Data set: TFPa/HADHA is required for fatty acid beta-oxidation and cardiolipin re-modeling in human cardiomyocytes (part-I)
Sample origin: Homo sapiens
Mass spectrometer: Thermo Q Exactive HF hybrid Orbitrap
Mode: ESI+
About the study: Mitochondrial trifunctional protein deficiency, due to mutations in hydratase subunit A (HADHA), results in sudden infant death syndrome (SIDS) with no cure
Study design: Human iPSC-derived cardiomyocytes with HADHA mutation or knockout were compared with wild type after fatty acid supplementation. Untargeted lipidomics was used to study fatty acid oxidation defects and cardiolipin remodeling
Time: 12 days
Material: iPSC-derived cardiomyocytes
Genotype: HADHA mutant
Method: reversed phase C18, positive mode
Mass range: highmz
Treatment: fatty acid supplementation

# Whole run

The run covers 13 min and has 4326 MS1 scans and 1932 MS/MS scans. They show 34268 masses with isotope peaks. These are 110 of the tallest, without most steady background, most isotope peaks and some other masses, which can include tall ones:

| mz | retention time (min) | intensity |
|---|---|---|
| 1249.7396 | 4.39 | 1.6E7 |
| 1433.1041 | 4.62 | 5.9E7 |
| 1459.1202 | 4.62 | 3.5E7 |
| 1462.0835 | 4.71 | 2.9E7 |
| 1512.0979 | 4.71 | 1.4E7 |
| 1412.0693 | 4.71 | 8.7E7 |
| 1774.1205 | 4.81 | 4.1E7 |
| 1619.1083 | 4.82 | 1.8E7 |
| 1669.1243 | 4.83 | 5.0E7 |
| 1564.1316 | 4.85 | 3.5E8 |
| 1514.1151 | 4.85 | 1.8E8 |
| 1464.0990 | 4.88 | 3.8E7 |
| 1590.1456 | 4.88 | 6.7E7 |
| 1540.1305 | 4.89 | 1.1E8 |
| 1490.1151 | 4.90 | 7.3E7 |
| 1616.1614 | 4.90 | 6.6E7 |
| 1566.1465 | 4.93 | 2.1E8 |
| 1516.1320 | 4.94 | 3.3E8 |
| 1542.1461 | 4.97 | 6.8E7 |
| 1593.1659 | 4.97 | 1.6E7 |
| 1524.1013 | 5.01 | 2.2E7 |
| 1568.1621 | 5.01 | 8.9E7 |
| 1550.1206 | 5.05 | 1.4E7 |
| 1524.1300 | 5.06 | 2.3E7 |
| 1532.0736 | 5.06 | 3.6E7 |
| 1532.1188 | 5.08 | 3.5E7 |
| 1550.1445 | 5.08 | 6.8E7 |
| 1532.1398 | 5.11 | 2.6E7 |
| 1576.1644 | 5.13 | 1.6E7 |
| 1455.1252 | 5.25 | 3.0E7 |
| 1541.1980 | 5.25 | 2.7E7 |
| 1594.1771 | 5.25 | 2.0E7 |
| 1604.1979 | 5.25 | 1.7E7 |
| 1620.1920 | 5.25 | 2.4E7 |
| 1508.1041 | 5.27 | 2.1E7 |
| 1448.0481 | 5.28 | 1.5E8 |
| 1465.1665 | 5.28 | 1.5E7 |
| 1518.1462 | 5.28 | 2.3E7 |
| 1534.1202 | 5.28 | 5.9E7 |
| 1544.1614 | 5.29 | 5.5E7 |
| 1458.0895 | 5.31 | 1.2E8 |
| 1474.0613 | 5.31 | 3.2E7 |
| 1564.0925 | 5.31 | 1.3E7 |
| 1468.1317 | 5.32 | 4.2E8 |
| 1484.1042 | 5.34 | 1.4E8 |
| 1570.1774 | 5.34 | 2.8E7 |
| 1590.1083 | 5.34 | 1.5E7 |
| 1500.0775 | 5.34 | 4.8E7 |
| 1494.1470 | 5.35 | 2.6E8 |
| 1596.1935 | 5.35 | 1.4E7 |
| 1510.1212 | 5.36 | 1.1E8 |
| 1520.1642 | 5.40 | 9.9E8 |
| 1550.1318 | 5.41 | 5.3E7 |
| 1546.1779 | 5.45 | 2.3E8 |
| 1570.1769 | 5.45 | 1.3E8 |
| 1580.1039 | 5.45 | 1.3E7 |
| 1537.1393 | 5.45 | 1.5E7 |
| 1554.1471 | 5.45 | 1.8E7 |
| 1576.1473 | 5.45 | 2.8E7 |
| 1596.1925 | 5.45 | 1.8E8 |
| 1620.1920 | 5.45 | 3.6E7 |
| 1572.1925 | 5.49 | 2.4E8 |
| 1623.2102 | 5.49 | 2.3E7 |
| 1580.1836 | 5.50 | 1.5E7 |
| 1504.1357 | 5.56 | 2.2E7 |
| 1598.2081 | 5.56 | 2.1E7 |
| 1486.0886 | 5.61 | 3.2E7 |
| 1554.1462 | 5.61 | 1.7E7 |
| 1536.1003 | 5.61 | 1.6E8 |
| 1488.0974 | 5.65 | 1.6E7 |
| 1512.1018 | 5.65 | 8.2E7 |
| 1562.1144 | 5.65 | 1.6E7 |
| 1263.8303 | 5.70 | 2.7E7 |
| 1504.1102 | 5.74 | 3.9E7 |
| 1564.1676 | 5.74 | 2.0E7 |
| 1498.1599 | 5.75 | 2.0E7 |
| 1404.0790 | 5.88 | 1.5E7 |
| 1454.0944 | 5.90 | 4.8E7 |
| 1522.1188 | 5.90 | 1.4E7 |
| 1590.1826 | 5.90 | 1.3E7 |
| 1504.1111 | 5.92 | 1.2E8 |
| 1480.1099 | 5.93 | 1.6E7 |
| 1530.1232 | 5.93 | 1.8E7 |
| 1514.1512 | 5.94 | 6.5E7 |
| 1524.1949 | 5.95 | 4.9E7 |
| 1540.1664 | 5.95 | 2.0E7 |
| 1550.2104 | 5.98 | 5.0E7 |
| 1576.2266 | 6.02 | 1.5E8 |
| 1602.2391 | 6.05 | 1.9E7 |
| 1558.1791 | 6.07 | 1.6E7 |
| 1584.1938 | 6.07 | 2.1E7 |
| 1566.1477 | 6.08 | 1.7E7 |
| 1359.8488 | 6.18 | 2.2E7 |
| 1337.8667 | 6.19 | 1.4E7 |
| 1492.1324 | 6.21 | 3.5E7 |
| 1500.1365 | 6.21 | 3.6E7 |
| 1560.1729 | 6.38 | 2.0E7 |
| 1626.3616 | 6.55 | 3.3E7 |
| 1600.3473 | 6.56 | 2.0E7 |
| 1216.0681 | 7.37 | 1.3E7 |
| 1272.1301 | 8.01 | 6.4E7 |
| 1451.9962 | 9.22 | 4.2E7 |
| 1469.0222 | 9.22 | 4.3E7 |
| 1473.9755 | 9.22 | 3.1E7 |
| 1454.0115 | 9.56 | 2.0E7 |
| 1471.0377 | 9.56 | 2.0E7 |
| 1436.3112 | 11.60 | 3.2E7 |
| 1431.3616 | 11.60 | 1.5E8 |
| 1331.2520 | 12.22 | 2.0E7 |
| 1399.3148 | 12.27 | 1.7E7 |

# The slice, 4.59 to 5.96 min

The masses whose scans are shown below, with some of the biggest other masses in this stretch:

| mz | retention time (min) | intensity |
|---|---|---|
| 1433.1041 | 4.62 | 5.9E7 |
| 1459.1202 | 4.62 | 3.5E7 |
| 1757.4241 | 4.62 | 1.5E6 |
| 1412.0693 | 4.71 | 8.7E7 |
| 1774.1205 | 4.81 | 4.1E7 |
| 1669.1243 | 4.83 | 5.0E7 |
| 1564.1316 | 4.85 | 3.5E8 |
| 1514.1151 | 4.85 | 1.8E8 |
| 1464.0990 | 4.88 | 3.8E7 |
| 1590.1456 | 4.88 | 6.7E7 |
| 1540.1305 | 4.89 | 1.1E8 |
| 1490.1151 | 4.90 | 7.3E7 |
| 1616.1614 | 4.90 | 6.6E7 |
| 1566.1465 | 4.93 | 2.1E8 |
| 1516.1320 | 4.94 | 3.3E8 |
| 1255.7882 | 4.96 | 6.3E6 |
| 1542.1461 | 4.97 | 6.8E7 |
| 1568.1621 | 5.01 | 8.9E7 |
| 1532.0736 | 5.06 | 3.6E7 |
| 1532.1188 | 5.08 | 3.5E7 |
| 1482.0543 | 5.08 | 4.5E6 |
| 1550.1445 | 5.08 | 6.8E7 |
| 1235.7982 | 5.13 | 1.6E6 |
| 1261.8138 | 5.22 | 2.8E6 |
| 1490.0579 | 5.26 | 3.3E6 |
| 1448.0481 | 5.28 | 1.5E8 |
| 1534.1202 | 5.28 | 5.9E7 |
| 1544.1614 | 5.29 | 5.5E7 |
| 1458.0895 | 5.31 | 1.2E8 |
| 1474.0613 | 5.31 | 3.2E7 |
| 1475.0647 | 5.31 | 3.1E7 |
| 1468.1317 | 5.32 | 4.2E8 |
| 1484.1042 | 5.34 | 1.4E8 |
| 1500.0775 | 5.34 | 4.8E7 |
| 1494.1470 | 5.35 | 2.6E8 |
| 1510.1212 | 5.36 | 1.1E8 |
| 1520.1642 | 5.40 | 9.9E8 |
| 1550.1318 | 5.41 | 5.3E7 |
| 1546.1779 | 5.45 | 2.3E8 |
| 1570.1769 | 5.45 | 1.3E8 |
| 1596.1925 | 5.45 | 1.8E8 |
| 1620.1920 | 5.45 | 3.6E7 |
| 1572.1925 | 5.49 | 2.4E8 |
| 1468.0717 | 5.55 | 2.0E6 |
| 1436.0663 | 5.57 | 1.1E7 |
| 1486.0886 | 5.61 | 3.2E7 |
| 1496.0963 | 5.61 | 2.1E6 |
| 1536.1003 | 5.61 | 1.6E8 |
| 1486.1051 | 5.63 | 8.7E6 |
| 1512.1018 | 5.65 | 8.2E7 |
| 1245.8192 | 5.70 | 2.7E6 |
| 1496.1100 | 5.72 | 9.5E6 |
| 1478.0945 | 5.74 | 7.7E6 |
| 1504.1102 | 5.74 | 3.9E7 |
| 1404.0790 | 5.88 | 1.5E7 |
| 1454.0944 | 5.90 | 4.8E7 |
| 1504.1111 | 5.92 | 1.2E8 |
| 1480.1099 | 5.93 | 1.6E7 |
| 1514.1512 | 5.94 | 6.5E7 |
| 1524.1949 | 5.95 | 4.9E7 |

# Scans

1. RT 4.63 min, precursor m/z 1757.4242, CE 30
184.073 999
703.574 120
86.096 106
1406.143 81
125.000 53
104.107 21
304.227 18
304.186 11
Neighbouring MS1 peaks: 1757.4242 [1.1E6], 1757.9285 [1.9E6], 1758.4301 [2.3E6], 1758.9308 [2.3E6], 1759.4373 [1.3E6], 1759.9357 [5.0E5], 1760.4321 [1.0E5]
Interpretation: Reads as multiply charged ion. Another ion of the same compound would help confirm this. Estimated probability 0.90.

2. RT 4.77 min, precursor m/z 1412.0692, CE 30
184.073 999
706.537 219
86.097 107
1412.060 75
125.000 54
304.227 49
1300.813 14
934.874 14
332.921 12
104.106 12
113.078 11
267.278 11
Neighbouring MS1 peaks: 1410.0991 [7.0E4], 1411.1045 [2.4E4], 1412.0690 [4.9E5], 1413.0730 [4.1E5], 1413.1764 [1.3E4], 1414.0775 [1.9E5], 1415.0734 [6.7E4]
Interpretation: Ion formula probably C76H153N2O16P2+. Estimated probability 0.51.
Peak assignments: 86.097 = C5H12N+; 125.000 = C2H6O4P+; 184.073 = C5H15NO4P+; 304.227 = C19H30NO2+; 1412.060 = C76H153N2O16P2+ precursor

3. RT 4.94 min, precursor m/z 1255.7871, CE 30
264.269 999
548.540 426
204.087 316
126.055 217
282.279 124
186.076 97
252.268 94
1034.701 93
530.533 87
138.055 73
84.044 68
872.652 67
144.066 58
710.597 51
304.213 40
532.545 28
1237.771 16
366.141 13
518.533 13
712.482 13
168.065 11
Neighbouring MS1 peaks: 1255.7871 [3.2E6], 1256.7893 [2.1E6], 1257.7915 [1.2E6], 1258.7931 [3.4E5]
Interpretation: Tentatively GA1 d18:1/18:0, CCCCCCCCCCCCCC=CC(O)C(COC1OC(CO)C(OC2OC(CO)C(OC3OC(CO)C(O)C(OC4OC(CO)C(O)C(O)C4O)C3NC(C)=O)C(O)C2O)C(O)C1O)NC(=O)CCCCCCCCCCCCCCCCC or a related isomer (C62H114N2O23, [M+H]+). Estimated probability 0.53.
Peak assignments: 84.044 = C4H6NO+; 126.055 = C6H8NO2+; 138.055 = C7H8NO2+; 144.066 = C6H10NO3+; 186.076 = C8H12NO4+; 204.087 = C8H14NO5+; 252.268 = C17H34N+; 264.269 = C18H34N+; 282.279 = C18H36NO+; 304.213 = C15H30NO5+; 1034.701 = C54H100NO17+

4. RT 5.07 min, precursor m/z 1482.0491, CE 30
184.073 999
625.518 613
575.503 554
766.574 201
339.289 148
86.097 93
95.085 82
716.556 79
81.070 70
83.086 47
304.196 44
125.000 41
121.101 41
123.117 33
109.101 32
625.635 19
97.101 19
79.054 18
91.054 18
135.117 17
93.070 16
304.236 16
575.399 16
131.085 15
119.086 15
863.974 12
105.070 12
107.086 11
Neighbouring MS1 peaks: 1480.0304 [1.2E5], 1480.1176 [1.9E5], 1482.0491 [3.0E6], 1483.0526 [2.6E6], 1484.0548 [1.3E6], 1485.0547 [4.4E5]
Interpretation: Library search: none. No formula scored well. Small ions: 95.085 C7H11+, 86.097 C5H12N+, 81.070 C6H9+.

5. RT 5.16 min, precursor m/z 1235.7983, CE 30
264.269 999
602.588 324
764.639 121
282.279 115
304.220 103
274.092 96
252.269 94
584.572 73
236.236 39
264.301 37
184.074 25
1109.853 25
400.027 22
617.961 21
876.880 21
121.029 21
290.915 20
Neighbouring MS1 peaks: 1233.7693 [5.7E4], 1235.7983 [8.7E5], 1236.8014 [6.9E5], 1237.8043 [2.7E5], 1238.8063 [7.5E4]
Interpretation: Tentatively GM3 d18:1/22:1, CCCCCCCCC=CCCCCCCCCCCCC(=O)NC(COC1OC(CO)C(OC2OC(CO)C(O)C(OC3(C(=O)O)CC(O)C(NC(C)=O)C(C(O)C(O)CO)O3)C2O)C(O)C1O)C(O)C=CCCCCCCCCCCCCC or a related isomer (C63H114N2O21, [M+H]+). Estimated probability 0.52. Likely class: Sphingolipids.
Peak assignments: 252.269 = C17H34N+; 264.269 = C18H34N+; 274.092 = C11H16NO7+; 282.279 = C18H36NO+; 764.639 = C46H86NO7+
Candidates for C63H114N2O21 [M+H]+, with the chance of each: GM3 d18:1/22:1, CCCCCCCCC=CCCCCCCCCCCCC(=O)NC(COC1OC(CO)C(OC2OC(CO)C(O)C(OC3(C(=O)O)CC(O)C(NC(C)=O)C(C(O)C(O)CO)O3)C2O)C(O)C1O)C(O)C=CCCCCCCCCCCCCC 33%; other 67%

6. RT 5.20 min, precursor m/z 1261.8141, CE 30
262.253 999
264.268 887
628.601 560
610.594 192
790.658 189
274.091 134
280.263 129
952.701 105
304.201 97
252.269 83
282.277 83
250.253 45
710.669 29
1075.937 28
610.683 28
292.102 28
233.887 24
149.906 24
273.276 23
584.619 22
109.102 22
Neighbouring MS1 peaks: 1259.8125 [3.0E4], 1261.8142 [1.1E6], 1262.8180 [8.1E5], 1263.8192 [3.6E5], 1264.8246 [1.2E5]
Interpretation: Tentatively CCCCCCCCCC=CC(O)C(COC1OC(CO)C(OC2OC(CO)C(O)C(OC3(C(=O)O)CC(O)C(NC(C)=O)C(C(O)C(O)CO)O3)C2O)C(O)C1O)NC(=O)CCCCCCCCCCCC=CCC=CCCCCCCCCCCC or a related isomer (C65H116N2O21, [M+H]+). Estimated probability 0.52.
Peak assignments: 250.253 = C17H32N+; 252.269 = C17H34N+; 262.253 = C18H32N+; 264.268 = C18H34N+; 274.091 = C11H16NO7+; 280.263 = C18H34NO+

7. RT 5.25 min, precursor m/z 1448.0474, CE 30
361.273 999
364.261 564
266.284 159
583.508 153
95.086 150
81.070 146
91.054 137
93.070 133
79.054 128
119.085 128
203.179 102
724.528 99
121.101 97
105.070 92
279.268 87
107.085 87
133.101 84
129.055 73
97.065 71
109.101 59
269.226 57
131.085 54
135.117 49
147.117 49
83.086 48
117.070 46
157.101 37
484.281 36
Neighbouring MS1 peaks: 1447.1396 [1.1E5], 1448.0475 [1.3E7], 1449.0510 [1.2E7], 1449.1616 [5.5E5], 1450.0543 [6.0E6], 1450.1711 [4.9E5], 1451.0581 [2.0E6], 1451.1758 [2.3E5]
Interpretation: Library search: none. No formula scored well. Small ions: 133.101 C10H13+, 131.085 C10H11+, 129.055 C6H9O3+, 121.101 C9H13+, 119.085 C9H11+, 109.101 C8H13+, 107.085 C8H11+, 105.070 C8H9+, 97.065 C6H9O+, 95.086 C7H11+, 93.070 C7H9+, 91.054 C7H7+, 81.070 C6H9+, 79.054 C6H7+.

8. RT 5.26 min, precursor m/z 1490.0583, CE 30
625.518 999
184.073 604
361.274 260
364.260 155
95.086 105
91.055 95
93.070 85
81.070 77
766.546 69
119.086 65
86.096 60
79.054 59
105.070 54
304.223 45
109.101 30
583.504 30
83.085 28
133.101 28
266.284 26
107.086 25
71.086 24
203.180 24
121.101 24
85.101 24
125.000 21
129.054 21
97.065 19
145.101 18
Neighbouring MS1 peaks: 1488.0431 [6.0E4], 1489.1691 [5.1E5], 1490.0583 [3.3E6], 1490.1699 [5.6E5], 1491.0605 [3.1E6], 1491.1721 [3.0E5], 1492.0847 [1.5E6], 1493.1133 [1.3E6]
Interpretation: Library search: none. No formula scored well. Small ions: 119.086 C9H11+, 105.070 C8H9+, 95.086 C7H11+, 93.070 C7H9+, 91.055 C7H7+, 86.096 C5H12N+, 81.070 C6H9+, 79.054 C6H7+.

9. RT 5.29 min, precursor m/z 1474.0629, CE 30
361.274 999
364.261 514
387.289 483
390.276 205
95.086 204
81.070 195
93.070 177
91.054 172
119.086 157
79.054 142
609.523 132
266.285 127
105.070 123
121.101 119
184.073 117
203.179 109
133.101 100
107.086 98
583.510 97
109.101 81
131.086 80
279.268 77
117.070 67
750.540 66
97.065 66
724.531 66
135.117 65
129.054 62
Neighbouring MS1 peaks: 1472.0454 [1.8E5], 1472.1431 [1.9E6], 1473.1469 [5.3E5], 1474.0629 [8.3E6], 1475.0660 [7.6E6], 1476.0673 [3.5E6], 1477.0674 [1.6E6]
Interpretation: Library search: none. No formula scored well. Small ions: 135.117 C10H15+, 133.101 C10H13+, 131.086 C10H11+, 121.101 C9H13+, 119.086 C9H11+, 117.070 C9H9+, 109.101 C8H13+, 107.086 C8H11+, 105.070 C8H9+, 97.065 C6H9O+, 95.086 C7H11+, 93.070 C7H9+, 91.054 C7H7+, 81.070 C6H9+, 79.054 C6H7+.

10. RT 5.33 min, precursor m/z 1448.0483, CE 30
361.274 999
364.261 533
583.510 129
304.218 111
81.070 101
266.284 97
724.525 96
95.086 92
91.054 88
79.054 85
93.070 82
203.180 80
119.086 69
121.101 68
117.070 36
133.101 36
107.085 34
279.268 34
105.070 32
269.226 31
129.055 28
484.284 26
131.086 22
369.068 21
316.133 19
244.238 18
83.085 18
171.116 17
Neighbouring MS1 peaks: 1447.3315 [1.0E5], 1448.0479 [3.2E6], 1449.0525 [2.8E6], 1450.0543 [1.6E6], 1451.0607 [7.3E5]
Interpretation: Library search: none. No formula scored well. Small ions: 121.101 C9H13+, 119.086 C9H11+, 95.086 C7H11+, 93.070 C7H9+, 91.054 C7H7+, 81.070 C6H9+, 79.054 C6H7+.

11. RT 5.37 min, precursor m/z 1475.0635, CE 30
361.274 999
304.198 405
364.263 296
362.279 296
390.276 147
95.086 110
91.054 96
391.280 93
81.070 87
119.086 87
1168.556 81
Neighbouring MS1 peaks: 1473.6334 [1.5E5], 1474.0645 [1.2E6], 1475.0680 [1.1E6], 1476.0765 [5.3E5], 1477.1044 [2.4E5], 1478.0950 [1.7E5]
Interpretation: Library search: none. No formula scored well. Small ions: 119.086 C9H11+, 95.086 C7H11+, 91.054 C7H7+, 81.070 C6H9+.

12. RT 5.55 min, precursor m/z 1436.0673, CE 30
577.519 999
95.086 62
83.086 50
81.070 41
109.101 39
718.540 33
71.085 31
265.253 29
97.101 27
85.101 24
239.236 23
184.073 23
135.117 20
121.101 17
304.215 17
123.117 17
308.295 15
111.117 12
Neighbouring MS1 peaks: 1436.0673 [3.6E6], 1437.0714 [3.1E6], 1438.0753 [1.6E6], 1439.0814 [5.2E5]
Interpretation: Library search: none. No formula scored well. Small ions: 95.086 C7H11+, 83.086 C6H11+.

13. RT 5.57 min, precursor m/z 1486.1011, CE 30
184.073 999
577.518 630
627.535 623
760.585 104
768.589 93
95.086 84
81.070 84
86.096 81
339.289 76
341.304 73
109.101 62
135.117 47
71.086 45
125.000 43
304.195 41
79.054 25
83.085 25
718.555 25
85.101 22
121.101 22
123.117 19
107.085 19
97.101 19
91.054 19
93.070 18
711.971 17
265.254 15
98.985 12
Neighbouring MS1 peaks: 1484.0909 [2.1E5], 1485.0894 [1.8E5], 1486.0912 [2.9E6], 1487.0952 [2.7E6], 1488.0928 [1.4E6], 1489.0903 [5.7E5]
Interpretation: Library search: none. No formula scored well. Small ions: 109.101 C8H13+, 95.086 C7H11+, 86.096 C5H12N+, 81.070 C6H9+.

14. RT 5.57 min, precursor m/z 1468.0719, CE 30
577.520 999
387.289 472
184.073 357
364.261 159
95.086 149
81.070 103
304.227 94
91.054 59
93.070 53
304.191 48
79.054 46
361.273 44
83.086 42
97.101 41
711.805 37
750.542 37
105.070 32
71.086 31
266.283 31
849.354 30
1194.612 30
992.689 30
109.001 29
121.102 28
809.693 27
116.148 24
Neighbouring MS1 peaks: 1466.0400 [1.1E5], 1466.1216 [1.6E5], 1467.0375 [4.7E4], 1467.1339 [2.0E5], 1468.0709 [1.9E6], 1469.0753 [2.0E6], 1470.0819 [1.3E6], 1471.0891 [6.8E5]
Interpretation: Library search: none. No formula scored well. Small ions: 95.086 C7H11+, 93.070 C7H9+, 91.054 C7H7+, 81.070 C6H9+.

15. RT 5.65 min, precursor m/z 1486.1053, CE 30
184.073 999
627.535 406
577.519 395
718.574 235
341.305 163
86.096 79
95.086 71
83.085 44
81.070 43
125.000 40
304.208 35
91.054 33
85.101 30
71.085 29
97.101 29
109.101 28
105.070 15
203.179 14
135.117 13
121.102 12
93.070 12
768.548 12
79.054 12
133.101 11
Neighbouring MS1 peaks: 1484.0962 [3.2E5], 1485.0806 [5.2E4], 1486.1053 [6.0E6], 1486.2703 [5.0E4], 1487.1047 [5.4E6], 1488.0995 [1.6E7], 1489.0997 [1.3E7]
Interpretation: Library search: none. No formula scored well. Small ions: 95.086 C7H11+, 86.096 C5H12N+.

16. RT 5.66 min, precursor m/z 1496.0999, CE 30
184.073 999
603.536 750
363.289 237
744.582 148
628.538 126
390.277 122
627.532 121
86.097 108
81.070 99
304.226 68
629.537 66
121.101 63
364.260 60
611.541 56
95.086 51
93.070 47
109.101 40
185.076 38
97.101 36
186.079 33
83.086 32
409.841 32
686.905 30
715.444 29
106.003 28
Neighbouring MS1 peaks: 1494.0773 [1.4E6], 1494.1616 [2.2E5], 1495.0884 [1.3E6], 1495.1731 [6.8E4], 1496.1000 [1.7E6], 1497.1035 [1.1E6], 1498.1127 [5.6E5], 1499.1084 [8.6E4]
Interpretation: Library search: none. No formula scored well. Small ions: 121.101 C9H13+, 95.086 C7H11+, 86.097 C5H12N+, 81.070 C6H9+.

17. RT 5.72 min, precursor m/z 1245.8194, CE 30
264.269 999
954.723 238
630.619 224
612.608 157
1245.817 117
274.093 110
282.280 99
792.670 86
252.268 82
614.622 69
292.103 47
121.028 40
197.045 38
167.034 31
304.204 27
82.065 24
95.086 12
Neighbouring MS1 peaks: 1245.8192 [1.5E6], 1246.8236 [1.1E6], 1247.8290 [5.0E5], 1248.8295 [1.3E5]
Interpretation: Likely formula C65H118N2O21 ([M+H-H2O]+, ion C65H117N2O20+). Estimated probability 0.87. Likely class: Sphingolipids. Another ion of the same compound would help confirm this.
Peak assignments: 252.268 = C17H34N+; 264.269 = C18H34N+; 274.093 = C11H16NO7+; 282.280 = C18H36NO+; 292.103 = C11H18NO8+; 792.670 = C48H90NO7+; 954.723 = C54H100NO12+; 1245.817 = C65H117N2O20+ precursor

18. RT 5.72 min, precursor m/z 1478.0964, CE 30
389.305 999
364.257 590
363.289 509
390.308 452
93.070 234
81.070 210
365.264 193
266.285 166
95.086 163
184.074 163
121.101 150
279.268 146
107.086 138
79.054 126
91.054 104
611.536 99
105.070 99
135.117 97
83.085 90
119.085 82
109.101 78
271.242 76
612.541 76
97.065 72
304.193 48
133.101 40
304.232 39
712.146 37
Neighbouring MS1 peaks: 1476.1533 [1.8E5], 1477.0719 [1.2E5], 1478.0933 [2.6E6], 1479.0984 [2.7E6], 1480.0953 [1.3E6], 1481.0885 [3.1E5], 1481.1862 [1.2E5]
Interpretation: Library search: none. No formula scored well. Small ions: 135.117 C10H15+, 121.101 C9H13+, 119.085 C9H11+, 109.101 C8H13+, 107.086 C8H11+, 105.070 C8H9+, 97.065 C6H9O+, 95.086 C7H11+, 93.070 C7H9+, 91.054 C7H7+, 83.085 C6H11+, 81.070 C6H9+, 79.054 C6H7+.

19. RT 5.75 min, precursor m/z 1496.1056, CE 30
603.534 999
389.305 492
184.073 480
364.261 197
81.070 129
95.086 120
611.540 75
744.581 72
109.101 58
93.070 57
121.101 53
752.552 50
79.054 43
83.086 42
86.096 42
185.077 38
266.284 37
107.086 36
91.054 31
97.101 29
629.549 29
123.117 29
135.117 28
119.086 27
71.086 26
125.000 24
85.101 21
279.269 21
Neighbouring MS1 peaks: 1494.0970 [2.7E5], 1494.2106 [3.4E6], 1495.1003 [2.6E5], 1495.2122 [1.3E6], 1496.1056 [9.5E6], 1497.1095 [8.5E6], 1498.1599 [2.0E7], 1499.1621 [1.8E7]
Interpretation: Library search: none. No formula scored well. Small ions: 121.101 C9H13+, 109.101 C8H13+, 95.086 C7H11+, 93.070 C7H9+, 81.070 C6H9+.

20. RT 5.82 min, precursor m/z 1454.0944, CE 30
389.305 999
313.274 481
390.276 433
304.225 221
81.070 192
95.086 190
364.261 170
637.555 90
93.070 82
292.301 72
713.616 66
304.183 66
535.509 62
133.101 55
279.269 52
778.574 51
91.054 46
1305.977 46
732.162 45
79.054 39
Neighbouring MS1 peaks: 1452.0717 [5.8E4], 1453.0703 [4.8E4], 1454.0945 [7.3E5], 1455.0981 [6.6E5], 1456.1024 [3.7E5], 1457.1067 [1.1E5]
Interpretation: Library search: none. No formula scored well. Small ions: 133.101 C10H13+, 95.086 C7H11+, 93.070 C7H9+, 81.070 C6H9+.

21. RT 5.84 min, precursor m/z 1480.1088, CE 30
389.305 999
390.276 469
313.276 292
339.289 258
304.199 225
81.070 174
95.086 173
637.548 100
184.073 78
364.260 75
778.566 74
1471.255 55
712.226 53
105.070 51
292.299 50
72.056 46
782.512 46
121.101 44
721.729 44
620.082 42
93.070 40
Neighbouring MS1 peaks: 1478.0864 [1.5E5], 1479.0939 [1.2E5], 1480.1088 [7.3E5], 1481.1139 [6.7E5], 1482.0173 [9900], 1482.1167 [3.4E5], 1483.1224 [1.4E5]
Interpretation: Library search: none. No formula scored well. Small ions: 105.070 C8H9+, 95.086 C7H11+, 81.070 C6H9+.

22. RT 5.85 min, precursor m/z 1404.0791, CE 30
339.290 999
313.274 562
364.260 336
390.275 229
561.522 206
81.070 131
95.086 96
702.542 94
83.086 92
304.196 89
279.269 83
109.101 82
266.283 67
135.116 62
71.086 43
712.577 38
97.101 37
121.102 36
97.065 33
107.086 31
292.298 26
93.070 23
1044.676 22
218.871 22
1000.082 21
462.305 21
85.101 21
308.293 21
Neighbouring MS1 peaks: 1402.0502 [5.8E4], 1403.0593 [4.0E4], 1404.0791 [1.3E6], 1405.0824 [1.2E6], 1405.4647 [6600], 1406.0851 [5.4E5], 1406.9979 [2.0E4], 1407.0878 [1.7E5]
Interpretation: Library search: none. No formula scored well. Small ions: 135.116 C10H15+, 109.101 C8H13+, 95.086 C7H11+, 83.086 C6H11+, 81.070 C6H9+.

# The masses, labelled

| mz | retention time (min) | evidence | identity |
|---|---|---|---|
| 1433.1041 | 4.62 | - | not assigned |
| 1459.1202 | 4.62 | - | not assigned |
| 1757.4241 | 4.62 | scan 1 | probably a multiply charged ion |
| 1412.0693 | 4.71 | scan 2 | tentatively C76H153N2O16P2+ |
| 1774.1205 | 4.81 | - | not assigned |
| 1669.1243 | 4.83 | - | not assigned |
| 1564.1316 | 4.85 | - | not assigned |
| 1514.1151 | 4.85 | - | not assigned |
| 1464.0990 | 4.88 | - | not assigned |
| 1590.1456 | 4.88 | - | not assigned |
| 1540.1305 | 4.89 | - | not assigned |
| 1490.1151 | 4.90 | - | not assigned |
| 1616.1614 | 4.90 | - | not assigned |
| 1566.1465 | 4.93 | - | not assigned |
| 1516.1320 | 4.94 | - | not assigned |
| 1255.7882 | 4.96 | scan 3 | tentatively GA1 d18:1/18:0 or an isomer, C62H114N2O23 [M+H]+ |
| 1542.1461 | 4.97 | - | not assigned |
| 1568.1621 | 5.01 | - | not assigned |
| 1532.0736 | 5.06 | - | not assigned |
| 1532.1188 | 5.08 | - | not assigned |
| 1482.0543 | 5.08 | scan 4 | not assigned |
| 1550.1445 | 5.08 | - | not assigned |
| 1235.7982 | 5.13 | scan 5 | tentatively GM3 d18:1/22:1 or an isomer, C63H114N2O21 [M+H]+ |
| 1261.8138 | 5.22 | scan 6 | tentatively CCCCCCCCCC=CC(O)C(COC1OC(CO)C(OC2OC(CO)C(O)C(OC3(C(=O)O)CC(O)C(NC(C)=O)C(C(O)C(O)CO)O3)C2O)C(O)C1O)NC(=O)CCCCCCCCCCCC=CCC=CCCCCCCCCCCC or an isomer, C65H116N2O21 [M+H]+ |
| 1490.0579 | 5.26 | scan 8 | not assigned |
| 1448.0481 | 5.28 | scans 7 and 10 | not assigned |
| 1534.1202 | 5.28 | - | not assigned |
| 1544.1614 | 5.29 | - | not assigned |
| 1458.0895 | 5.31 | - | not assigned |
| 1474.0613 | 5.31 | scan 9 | not assigned |
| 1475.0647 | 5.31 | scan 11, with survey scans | probably an isotope peak of 1474.0613 |
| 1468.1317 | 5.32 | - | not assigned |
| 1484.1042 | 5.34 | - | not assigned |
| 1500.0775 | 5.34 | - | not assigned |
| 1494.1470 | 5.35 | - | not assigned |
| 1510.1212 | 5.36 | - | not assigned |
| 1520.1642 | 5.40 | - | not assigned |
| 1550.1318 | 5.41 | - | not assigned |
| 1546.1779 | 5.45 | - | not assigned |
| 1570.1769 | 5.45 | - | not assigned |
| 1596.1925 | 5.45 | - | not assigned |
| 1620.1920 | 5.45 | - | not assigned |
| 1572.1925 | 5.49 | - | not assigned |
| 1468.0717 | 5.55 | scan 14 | not assigned |
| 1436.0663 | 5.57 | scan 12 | not assigned |
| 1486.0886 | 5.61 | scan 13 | not assigned |
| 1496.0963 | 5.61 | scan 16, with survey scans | probably an isotope peak of 1494.0837 |
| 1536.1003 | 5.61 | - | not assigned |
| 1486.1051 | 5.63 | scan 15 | not assigned |
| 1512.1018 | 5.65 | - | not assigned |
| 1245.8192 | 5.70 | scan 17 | probably C65H118N2O21 [M+H-H2O]+ |
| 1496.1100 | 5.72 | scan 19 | not assigned |
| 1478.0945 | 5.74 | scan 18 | not assigned |
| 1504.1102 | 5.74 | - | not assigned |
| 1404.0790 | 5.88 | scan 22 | not assigned |
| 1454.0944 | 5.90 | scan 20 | not assigned |
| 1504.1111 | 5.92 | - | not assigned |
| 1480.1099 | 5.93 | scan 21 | not assigned |
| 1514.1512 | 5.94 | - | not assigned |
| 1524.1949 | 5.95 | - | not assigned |